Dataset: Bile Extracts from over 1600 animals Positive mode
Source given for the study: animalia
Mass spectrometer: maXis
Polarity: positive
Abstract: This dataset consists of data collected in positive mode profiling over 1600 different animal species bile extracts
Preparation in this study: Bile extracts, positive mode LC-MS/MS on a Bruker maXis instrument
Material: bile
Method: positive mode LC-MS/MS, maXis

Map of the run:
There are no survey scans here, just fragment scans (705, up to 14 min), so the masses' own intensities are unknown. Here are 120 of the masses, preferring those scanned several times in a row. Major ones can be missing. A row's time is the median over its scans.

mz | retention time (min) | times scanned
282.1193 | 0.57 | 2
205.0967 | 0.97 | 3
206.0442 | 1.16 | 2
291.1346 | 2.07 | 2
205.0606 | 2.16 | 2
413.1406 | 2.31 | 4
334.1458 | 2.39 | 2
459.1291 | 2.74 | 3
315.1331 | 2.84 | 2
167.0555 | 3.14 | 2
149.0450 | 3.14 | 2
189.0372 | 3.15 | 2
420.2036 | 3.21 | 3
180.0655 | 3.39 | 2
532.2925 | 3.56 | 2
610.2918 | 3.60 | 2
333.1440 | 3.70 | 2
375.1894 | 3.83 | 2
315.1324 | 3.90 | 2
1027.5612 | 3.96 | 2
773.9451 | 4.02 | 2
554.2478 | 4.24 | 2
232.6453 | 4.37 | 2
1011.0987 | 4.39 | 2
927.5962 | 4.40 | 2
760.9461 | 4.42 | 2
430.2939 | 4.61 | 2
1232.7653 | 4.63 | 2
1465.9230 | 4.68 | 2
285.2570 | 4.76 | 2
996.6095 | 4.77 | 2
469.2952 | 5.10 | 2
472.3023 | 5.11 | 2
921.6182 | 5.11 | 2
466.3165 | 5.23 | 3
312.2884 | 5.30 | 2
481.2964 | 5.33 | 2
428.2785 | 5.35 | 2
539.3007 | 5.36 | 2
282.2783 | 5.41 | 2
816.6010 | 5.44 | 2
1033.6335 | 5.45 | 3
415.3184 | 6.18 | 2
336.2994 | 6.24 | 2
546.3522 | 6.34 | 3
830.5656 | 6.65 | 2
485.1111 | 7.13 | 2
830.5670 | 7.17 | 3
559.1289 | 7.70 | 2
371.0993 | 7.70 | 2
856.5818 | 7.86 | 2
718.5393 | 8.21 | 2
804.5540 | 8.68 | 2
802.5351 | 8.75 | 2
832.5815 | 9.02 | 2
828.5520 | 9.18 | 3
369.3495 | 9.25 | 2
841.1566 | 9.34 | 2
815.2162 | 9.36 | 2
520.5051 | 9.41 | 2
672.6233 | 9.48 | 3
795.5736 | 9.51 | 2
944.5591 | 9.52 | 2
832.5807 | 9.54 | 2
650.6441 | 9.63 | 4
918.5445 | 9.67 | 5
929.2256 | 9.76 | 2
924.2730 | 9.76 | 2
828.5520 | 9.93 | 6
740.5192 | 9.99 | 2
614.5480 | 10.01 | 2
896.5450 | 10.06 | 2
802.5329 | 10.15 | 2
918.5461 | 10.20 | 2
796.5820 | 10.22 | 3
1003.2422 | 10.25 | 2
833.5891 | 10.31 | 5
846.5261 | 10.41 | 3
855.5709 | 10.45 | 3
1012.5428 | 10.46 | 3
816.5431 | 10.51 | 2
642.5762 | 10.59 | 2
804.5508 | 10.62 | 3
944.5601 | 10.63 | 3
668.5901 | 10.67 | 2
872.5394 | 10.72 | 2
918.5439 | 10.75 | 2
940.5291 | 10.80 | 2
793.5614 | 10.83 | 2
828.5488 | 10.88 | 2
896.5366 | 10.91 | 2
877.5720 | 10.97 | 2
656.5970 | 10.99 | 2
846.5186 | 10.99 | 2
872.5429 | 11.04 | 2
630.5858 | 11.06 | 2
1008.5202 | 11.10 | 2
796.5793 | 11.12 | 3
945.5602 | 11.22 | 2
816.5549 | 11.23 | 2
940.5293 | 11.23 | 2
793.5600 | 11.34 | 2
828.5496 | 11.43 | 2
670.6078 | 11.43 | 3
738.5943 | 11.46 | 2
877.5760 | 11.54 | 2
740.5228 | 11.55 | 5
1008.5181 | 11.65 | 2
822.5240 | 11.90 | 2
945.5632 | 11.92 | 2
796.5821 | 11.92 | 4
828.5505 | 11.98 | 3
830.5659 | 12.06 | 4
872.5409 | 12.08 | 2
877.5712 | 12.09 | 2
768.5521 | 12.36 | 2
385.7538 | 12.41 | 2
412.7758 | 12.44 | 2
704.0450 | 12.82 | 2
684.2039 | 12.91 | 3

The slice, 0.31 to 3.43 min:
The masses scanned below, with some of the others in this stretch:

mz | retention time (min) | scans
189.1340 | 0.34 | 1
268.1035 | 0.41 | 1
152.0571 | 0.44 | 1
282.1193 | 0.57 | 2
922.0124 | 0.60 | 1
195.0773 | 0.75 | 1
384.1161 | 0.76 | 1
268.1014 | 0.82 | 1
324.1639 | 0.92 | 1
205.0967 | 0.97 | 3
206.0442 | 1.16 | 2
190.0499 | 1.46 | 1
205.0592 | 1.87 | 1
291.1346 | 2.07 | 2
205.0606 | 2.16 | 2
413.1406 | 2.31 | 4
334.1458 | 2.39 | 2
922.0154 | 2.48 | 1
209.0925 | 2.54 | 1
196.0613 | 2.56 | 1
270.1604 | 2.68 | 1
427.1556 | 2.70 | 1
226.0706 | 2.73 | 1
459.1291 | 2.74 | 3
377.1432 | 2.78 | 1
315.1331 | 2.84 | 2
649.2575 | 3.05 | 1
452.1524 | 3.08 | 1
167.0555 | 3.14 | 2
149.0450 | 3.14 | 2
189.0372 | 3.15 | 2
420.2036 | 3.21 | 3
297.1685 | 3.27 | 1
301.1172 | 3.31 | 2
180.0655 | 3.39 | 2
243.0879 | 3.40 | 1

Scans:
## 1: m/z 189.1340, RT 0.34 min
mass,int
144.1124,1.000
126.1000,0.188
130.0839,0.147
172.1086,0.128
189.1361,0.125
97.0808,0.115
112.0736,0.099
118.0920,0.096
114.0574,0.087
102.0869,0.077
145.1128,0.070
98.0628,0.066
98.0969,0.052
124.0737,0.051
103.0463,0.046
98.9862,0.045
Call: C7H17N4O2+; most likely C7H16N4O2 as [M+H]+. No structure assigned. Likely class: Carboxylic acids and derivatives.
Structure candidates for C7H16N4O2 [M+H]+, most likely first:
  0.34 Homoarginine, N=C(N)NCCCCC(N)C(=O)O
  0.66 not listed
Peak formulas, by exact mass:
  m/z 98.0969 C6H12N+
  m/z 144.1124 C6H14N3O+
  m/z 172.1086 C7H14N3O2+
  m/z 189.1361 C7H17N4O2+ precursor

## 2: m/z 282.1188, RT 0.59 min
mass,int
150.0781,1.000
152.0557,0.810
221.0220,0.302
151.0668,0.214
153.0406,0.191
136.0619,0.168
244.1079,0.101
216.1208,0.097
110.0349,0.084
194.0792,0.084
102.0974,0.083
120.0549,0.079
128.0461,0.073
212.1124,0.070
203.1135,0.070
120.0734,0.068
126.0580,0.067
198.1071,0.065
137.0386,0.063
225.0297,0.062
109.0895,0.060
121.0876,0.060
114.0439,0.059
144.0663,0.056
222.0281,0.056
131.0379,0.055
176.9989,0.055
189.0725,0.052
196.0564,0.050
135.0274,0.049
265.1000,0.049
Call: Composition C11H16N5O4+; not identified further.
Peak formulas, by exact mass:
  m/z 110.0349 C4H4N3O+
  m/z 120.0549 C6H6N3+
  m/z 128.0461 C4H6N3O2+
  m/z 136.0619 C5H6N5+
  m/z 144.0663 C6H10NO3+
  m/z 150.0781 C6H8N5+
  m/z 152.0557 C5H6N5O+
  m/z 153.0406 C5H5N4O2+
  m/z 212.1124 C8H14N5O2+

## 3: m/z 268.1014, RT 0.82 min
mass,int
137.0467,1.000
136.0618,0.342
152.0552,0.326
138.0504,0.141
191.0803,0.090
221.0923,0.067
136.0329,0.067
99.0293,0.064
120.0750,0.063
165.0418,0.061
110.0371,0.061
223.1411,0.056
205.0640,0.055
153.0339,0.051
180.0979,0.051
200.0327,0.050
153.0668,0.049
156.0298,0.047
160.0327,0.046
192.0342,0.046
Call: Likely Adenosine, Nc1ncnc2c1ncn2C1OC(CO)C(O)C1O (C10H13N5O4, [M+H]+). Likely class: Purine nucleosides.
Structure candidates for C10H13N5O4 [M+H]+, most likely first:
  0.82 Adenosine, Nc1ncnc2c1ncn2C1OC(CO)C(O)C1O
  0.18 not listed
Peak formulas, by exact mass:
  m/z 136.0618 C5H6N5+ protonated adenine
  m/z 152.0552 C5H6N5O+
  m/z 153.0668 C7H9N2O2+

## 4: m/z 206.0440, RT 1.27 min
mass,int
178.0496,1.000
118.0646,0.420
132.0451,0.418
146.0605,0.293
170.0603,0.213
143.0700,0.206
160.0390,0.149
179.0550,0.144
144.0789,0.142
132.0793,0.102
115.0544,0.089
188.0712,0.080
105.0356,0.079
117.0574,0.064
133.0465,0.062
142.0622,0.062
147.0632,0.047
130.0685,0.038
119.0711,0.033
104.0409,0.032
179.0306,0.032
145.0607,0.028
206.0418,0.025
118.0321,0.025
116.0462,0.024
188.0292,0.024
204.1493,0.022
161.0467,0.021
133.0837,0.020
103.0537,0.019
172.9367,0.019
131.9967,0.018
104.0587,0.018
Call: C10H8NO4+; most likely C10H7NO4 as [M+H]+. No structure assigned.
Structure candidates for C10H7NO4 [M+H]+, most likely first:
  0.23 xanthurenic acid, O=C(O)c1cc(O)c2cccc(O)c2n1
  0.03 3-hydroxykynurenic acid, O=C(O)c1[nH]c2ccccc2c(=O)c1O
  0.74 not listed
Peak formulas, by exact mass:
  m/z 115.0544 C9H7+
  m/z 118.0646 C8H8N+
  m/z 132.0451 C8H6NO+
  m/z 160.0390 C9H6NO2+
  m/z 178.0496 C9H8NO3+

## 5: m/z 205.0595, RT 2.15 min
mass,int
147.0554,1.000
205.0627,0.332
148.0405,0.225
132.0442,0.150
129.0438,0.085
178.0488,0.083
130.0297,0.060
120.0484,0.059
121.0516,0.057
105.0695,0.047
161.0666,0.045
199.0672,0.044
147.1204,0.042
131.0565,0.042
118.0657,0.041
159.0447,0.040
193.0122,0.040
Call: [M+H]+ of C10H8N2O3; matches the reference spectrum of O=C(O)Cn1cnc2ccccc2c1=O. Belongs to Diazanaphthalenes.
Peak formulas, by exact mass:
  m/z 129.0438 C8H5N2+
  m/z 132.0442 C8H6NO+
  m/z 147.0554 C8H7N2O+ (*n1cnc2ccccc2c1=O)
  m/z 148.0405 C8H6NO2+
  m/z 205.0627 C10H9N2O3+ precursor

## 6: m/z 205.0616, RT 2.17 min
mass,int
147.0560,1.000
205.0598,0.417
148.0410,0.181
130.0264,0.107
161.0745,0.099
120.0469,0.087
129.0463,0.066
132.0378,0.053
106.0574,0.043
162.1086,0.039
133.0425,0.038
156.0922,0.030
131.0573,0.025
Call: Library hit: O=C(O)Cn1cnc2ccccc2c1=O; C10H8N2O3; [M+H]+. Class: Organoheterocyclic compounds > Diazanaphthalenes.
Peak formulas, by exact mass:
  m/z 147.0560 C8H7N2O+ (*n1cnc2ccccc2c1=O)
  m/z 205.0598 C10H9N2O3+ precursor

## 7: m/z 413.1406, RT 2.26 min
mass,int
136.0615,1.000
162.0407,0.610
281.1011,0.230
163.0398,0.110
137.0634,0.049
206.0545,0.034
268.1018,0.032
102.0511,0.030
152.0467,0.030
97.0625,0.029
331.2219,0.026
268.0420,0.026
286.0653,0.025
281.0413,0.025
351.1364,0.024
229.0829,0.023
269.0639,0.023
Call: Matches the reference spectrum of N6-Threonylcarbamoyladenosine. Formula C15H20N6O8, ion [M+H]+, structure CC(O)C(NC(=O)Nc1ncnc2c1ncn2C1OC(CO)C(O)C1O)C(=O)O. Belongs to Nucleosides, nucleotides, and analogues / Purine nucleosides.
Peak formulas, by exact mass:
  m/z 163.0398 C9H7O3+

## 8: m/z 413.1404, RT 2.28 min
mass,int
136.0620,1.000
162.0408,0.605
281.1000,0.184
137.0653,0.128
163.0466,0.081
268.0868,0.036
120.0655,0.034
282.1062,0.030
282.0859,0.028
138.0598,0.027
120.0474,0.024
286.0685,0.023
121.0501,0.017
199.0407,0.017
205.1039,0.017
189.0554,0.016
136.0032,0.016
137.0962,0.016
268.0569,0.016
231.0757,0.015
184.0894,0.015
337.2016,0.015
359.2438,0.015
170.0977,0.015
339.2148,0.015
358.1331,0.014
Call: C15H20N6O8, [M+H]+: N6-Threonylcarbamoyladenosine or an isomer (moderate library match). OC1C(CO)OC(n2cnc3c(NC(=O)NC(C(=O)O)C(C)O)ncnc32)C1O. (Nucleosides, nucleotides, and analogues > Purine nucleosides).
Peak formulas, by exact mass:
  m/z 120.0655 C4H10NO3+
  m/z 136.0620 C5H6N5+
  m/z 281.1000 C10H13N6O4+

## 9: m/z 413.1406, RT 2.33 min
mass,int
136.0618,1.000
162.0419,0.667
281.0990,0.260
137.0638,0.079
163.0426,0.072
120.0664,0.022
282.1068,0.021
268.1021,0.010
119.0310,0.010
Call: N6-Threonylcarbamoyladenosine, C15H20N6O8, [M+H]+, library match (level 2). SMILES CC(O)C(NC(=O)Nc1ncnc2c1ncn2C1OC(CO)C(O)C1O)C(=O)O. (Nucleosides, nucleotides, and analogues > Purine nucleosides).
Peak formulas, by exact mass:
  m/z 120.0664 C4H10NO3+ (*NC(C(=O)O)C(C)O)
  m/z 136.0618 C5H6N5+ protonated adenine
  m/z 162.0419 C6H4N5O+
  m/z 281.0990 C10H13N6O4+ (*n1cnc2c(NC(=O)NC(C(=O)O)C(C)O)ncnc21)
  m/z 282.1068 C12H16N3O5+

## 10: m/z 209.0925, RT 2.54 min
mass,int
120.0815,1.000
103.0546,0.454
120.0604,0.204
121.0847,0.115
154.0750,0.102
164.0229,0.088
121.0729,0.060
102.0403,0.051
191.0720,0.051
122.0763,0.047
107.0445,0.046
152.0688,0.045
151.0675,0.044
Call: C10H13N2O3+; most likely C10H12N2O3 as [M+H]+. No structure assigned. Likely class: Carboxylic acids and derivatives.
Structure candidates for C10H12N2O3 [M+H]+, most likely first:
  0.46 N-carbamoylphenylalanine, NC(=O)NC(Cc1ccccc1)C(=O)O
  0.54 not listed
Peak formulas, by exact mass:
  m/z 103.0546 C8H7+
  m/z 107.0445 C2H7N2O3+
  m/z 120.0815 C8H10N+

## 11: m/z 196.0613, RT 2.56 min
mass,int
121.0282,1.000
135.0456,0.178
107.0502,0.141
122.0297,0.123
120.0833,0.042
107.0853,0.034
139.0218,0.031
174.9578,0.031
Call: Tentative composition C9H10NO4+. This scan alone may not settle the call.
Peak formulas, by exact mass:
  m/z 107.0502 C7H7O+
  m/z 121.0282 C7H5O2+

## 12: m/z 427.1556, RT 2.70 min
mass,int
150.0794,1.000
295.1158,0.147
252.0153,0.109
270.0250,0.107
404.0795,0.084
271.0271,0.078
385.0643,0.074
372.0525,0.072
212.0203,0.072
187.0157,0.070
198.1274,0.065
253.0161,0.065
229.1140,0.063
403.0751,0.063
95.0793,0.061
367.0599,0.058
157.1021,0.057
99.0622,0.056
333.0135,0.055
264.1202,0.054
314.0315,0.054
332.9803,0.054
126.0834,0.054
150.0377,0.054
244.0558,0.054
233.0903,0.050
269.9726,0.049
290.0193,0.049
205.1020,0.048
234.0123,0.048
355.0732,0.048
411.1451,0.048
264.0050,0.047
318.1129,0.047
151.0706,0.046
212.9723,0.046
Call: C16H23N6O8+; most likely C16H22N6O8 as [M+H]+. No structure assigned. Likely class: Purine nucleosides. This scan alone may not settle the call.
Structure candidates for C16H22N6O8 [M+H]+, most likely first:
  0.36 CC(O)C(NC(=O)N(C)c1ncnc2c1ncn2C1OC(CO)C(O)C1O)C(=O)O
  0.64 not listed
Peak formulas, by exact mass:
  m/z 151.0706 C4H11N2O4+
  m/z 157.1021 C12H13+
  m/z 229.1140 C5H17N4O6+
  m/z 244.0558 C8H10N3O6+
  m/z 252.0153 C10H6NO7+
  m/z 270.0250 C10H8NO8+
  m/z 295.1158 C11H15N6O4+

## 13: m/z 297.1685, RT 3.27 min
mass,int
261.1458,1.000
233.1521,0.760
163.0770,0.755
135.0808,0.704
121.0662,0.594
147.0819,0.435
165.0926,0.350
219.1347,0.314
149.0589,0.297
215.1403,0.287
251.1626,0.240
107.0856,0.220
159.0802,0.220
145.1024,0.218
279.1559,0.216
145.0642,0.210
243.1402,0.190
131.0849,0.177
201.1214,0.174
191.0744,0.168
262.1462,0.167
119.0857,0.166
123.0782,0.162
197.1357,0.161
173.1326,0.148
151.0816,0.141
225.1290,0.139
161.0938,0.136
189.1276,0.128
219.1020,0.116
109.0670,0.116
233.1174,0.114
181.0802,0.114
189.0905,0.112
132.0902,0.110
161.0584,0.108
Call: C16H25O5+; most likely C16H24O5 as [M+H]+. No structure assigned.
Structure candidates for C16H24O5 [M+H]+, most likely first:
  0.06 O=C(O)CCC1=C(C=CC(O)CCCCCO)CCC1=O
  0.04 3,4-dimethyl-5-carboxybutyl-2-furanpentanoic acid, Cc1c(CCCCC(=O)O)oc(CCCCC(=O)O)c1C
  0.90 not listed
Peak formulas, by exact mass:
  m/z 107.0856 C8H11+
  m/z 119.0857 C9H11+
  m/z 131.0849 C10H11+
  m/z 135.0808 C9H11O+
  m/z 145.0642 C10H9O+
  m/z 145.1024 C11H13+
  m/z 149.0589 C9H9O2+
  m/z 159.0802 C11H11O+
  m/z 161.0584 C10H9O2+
  m/z 173.1326 C13H17+
  m/z 189.1276 C13H17O+
  m/z 219.1020 C13H15O3+
  m/z 225.1290 C16H17O+
  m/z 233.1174 C14H17O3+
  m/z 233.1521 C15H21O2+
  m/z 251.1626 C15H23O3+
  m/z 261.1458 C16H21O3+

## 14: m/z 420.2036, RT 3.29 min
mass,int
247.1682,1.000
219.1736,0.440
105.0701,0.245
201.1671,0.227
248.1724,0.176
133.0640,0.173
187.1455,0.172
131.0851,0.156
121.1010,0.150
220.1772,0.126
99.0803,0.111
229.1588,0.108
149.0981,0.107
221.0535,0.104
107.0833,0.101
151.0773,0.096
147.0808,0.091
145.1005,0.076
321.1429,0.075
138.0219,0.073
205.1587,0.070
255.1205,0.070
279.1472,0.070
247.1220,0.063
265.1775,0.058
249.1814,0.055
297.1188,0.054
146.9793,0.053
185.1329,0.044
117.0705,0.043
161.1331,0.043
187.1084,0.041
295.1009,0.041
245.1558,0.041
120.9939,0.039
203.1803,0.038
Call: Fragments with one fitting formula: 121.1010 C9H13+, 105.0701 C8H9+. No formula scored well. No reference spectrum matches.

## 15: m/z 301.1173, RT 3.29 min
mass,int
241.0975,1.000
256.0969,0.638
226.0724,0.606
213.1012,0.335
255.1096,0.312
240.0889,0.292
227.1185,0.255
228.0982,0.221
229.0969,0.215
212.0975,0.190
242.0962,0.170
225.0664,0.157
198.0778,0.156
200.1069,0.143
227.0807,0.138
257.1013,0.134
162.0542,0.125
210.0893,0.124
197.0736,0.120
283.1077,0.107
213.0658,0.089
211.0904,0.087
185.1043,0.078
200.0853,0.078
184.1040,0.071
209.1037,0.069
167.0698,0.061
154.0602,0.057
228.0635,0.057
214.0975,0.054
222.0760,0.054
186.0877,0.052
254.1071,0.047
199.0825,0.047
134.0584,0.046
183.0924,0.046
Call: C16H17N2O4+; most likely C16H16N2O4 as [M+H]+. No structure assigned.
Structure candidates for C16H16N2O4 [M+H]+, most likely first:
  0.14 C=CC1=C(C)C(=CC2=NC(=O)C(CCC(=O)O)=C2C)NC1=O
  0.04 CCc1cc(=O)n(C)c2c1C(=O)C1=C(NC(O)C=C1C)C2=O
  0.82 not listed
Peak formulas, by exact mass:
  m/z 134.0584 C8H8NO+
  m/z 162.0542 C9H8NO2+
  m/z 167.0698 C9H11O3+
  m/z 183.0924 C12H11N2+
  m/z 200.1069 C13H14NO+
  m/z 210.0893 C14H12NO+
  m/z 213.0658 C12H9N2O2+
  m/z 213.1012 C13H13N2O+
  m/z 222.0760 C11H12NO4+
  m/z 225.0664 C13H9N2O2+
  m/z 227.0807 C13H11N2O2+
  m/z 227.1185 C14H15N2O+
  m/z 228.0635 C13H10NO3+
  m/z 229.0969 C13H13N2O2+
  m/z 241.0975 C14H13N2O2+
  m/z 256.0969 C15H14NO3+
  m/z 283.1077 C16H15N2O3+

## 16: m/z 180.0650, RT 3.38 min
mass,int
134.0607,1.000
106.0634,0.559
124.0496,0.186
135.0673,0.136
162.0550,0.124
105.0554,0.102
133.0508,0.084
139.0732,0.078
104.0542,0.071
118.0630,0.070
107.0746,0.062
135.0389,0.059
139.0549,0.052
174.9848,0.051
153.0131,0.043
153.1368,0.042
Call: C9H10NO3+; most likely C9H9NO3 as [M+H]+. No structure assigned.
Structure candidates for C9H9NO3 [M+H]+, most likely first:
  0.05 O=C(O)CCC(=O)c1cccnc1
  0.05 3-(4-aminophenyl)pyruvic acid, Nc1ccc(CC(=O)C(=O)O)cc1
  0.90 not listed
Peak formulas, by exact mass:
  m/z 134.0607 C8H8NO+
  m/z 162.0550 C9H8NO2+

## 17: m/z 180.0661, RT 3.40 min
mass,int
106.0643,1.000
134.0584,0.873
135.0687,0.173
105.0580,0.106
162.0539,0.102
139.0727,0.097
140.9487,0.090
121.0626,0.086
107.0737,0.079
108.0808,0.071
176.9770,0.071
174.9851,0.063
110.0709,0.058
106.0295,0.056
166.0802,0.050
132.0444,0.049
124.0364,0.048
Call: C9H10NO3+; most likely C9H9NO3 as [M+H]+. No structure assigned.
Structure candidates for C9H9NO3 [M+H]+, most likely first:
  0.05 O=C(O)CCC(=O)c1cccnc1
  0.05 3-(4-aminophenyl)pyruvic acid, Nc1ccc(CC(=O)C(=O)O)cc1
  0.90 not listed
Peak formulas, by exact mass:
  m/z 106.0295 C6H4NO+
  m/z 106.0643 C7H8N+
  m/z 108.0808 C7H10N+
  m/z 132.0444 C8H6NO+
  m/z 134.0584 C8H8NO+
  m/z 162.0539 C9H8NO2+

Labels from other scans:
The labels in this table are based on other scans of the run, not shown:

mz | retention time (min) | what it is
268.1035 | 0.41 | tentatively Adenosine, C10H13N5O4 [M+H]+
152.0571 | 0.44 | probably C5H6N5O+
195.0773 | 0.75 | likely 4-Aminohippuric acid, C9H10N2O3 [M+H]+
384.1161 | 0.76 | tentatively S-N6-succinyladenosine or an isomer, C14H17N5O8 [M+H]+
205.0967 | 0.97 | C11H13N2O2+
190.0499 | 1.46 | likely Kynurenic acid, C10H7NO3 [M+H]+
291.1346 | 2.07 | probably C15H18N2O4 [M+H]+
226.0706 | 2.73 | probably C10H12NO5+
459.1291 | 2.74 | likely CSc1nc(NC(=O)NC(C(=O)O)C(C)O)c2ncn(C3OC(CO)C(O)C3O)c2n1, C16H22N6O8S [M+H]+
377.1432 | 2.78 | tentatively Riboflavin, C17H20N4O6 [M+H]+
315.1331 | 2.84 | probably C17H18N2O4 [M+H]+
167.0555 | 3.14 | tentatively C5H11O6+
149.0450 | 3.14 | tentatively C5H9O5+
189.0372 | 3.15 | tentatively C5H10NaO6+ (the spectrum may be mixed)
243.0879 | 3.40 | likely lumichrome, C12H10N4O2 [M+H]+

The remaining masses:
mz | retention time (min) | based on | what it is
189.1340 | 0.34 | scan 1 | probably C7H16N4O2 [M+H]+
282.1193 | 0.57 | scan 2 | C11H16N5O4+
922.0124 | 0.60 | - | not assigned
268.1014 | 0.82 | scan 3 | likely Adenosine, C10H13N5O4 [M+H]+
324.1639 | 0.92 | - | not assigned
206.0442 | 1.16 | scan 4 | probably C10H7NO4 [M+H]+
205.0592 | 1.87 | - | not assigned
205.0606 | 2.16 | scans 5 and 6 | putatively O=C(O)Cn1cnc2ccccc2c1=O, C10H8N2O3 [M+H]+
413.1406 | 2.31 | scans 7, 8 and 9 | putatively N6-Threonylcarbamoyladenosine, C15H20N6O8 [M+H]+
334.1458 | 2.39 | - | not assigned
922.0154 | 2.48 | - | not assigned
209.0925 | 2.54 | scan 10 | probably C10H12N2O3 [M+H]+
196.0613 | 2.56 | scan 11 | tentatively C9H10NO4+
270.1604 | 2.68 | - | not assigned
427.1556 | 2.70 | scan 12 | probably C16H22N6O8 [M+H]+
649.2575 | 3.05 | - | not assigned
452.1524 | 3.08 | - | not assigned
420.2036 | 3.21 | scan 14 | not assigned
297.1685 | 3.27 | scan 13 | probably C16H24O5 [M+H]+
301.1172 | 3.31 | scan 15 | probably C16H16N2O4 [M+H]+
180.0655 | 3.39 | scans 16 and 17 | probably C9H9NO3 [M+H]+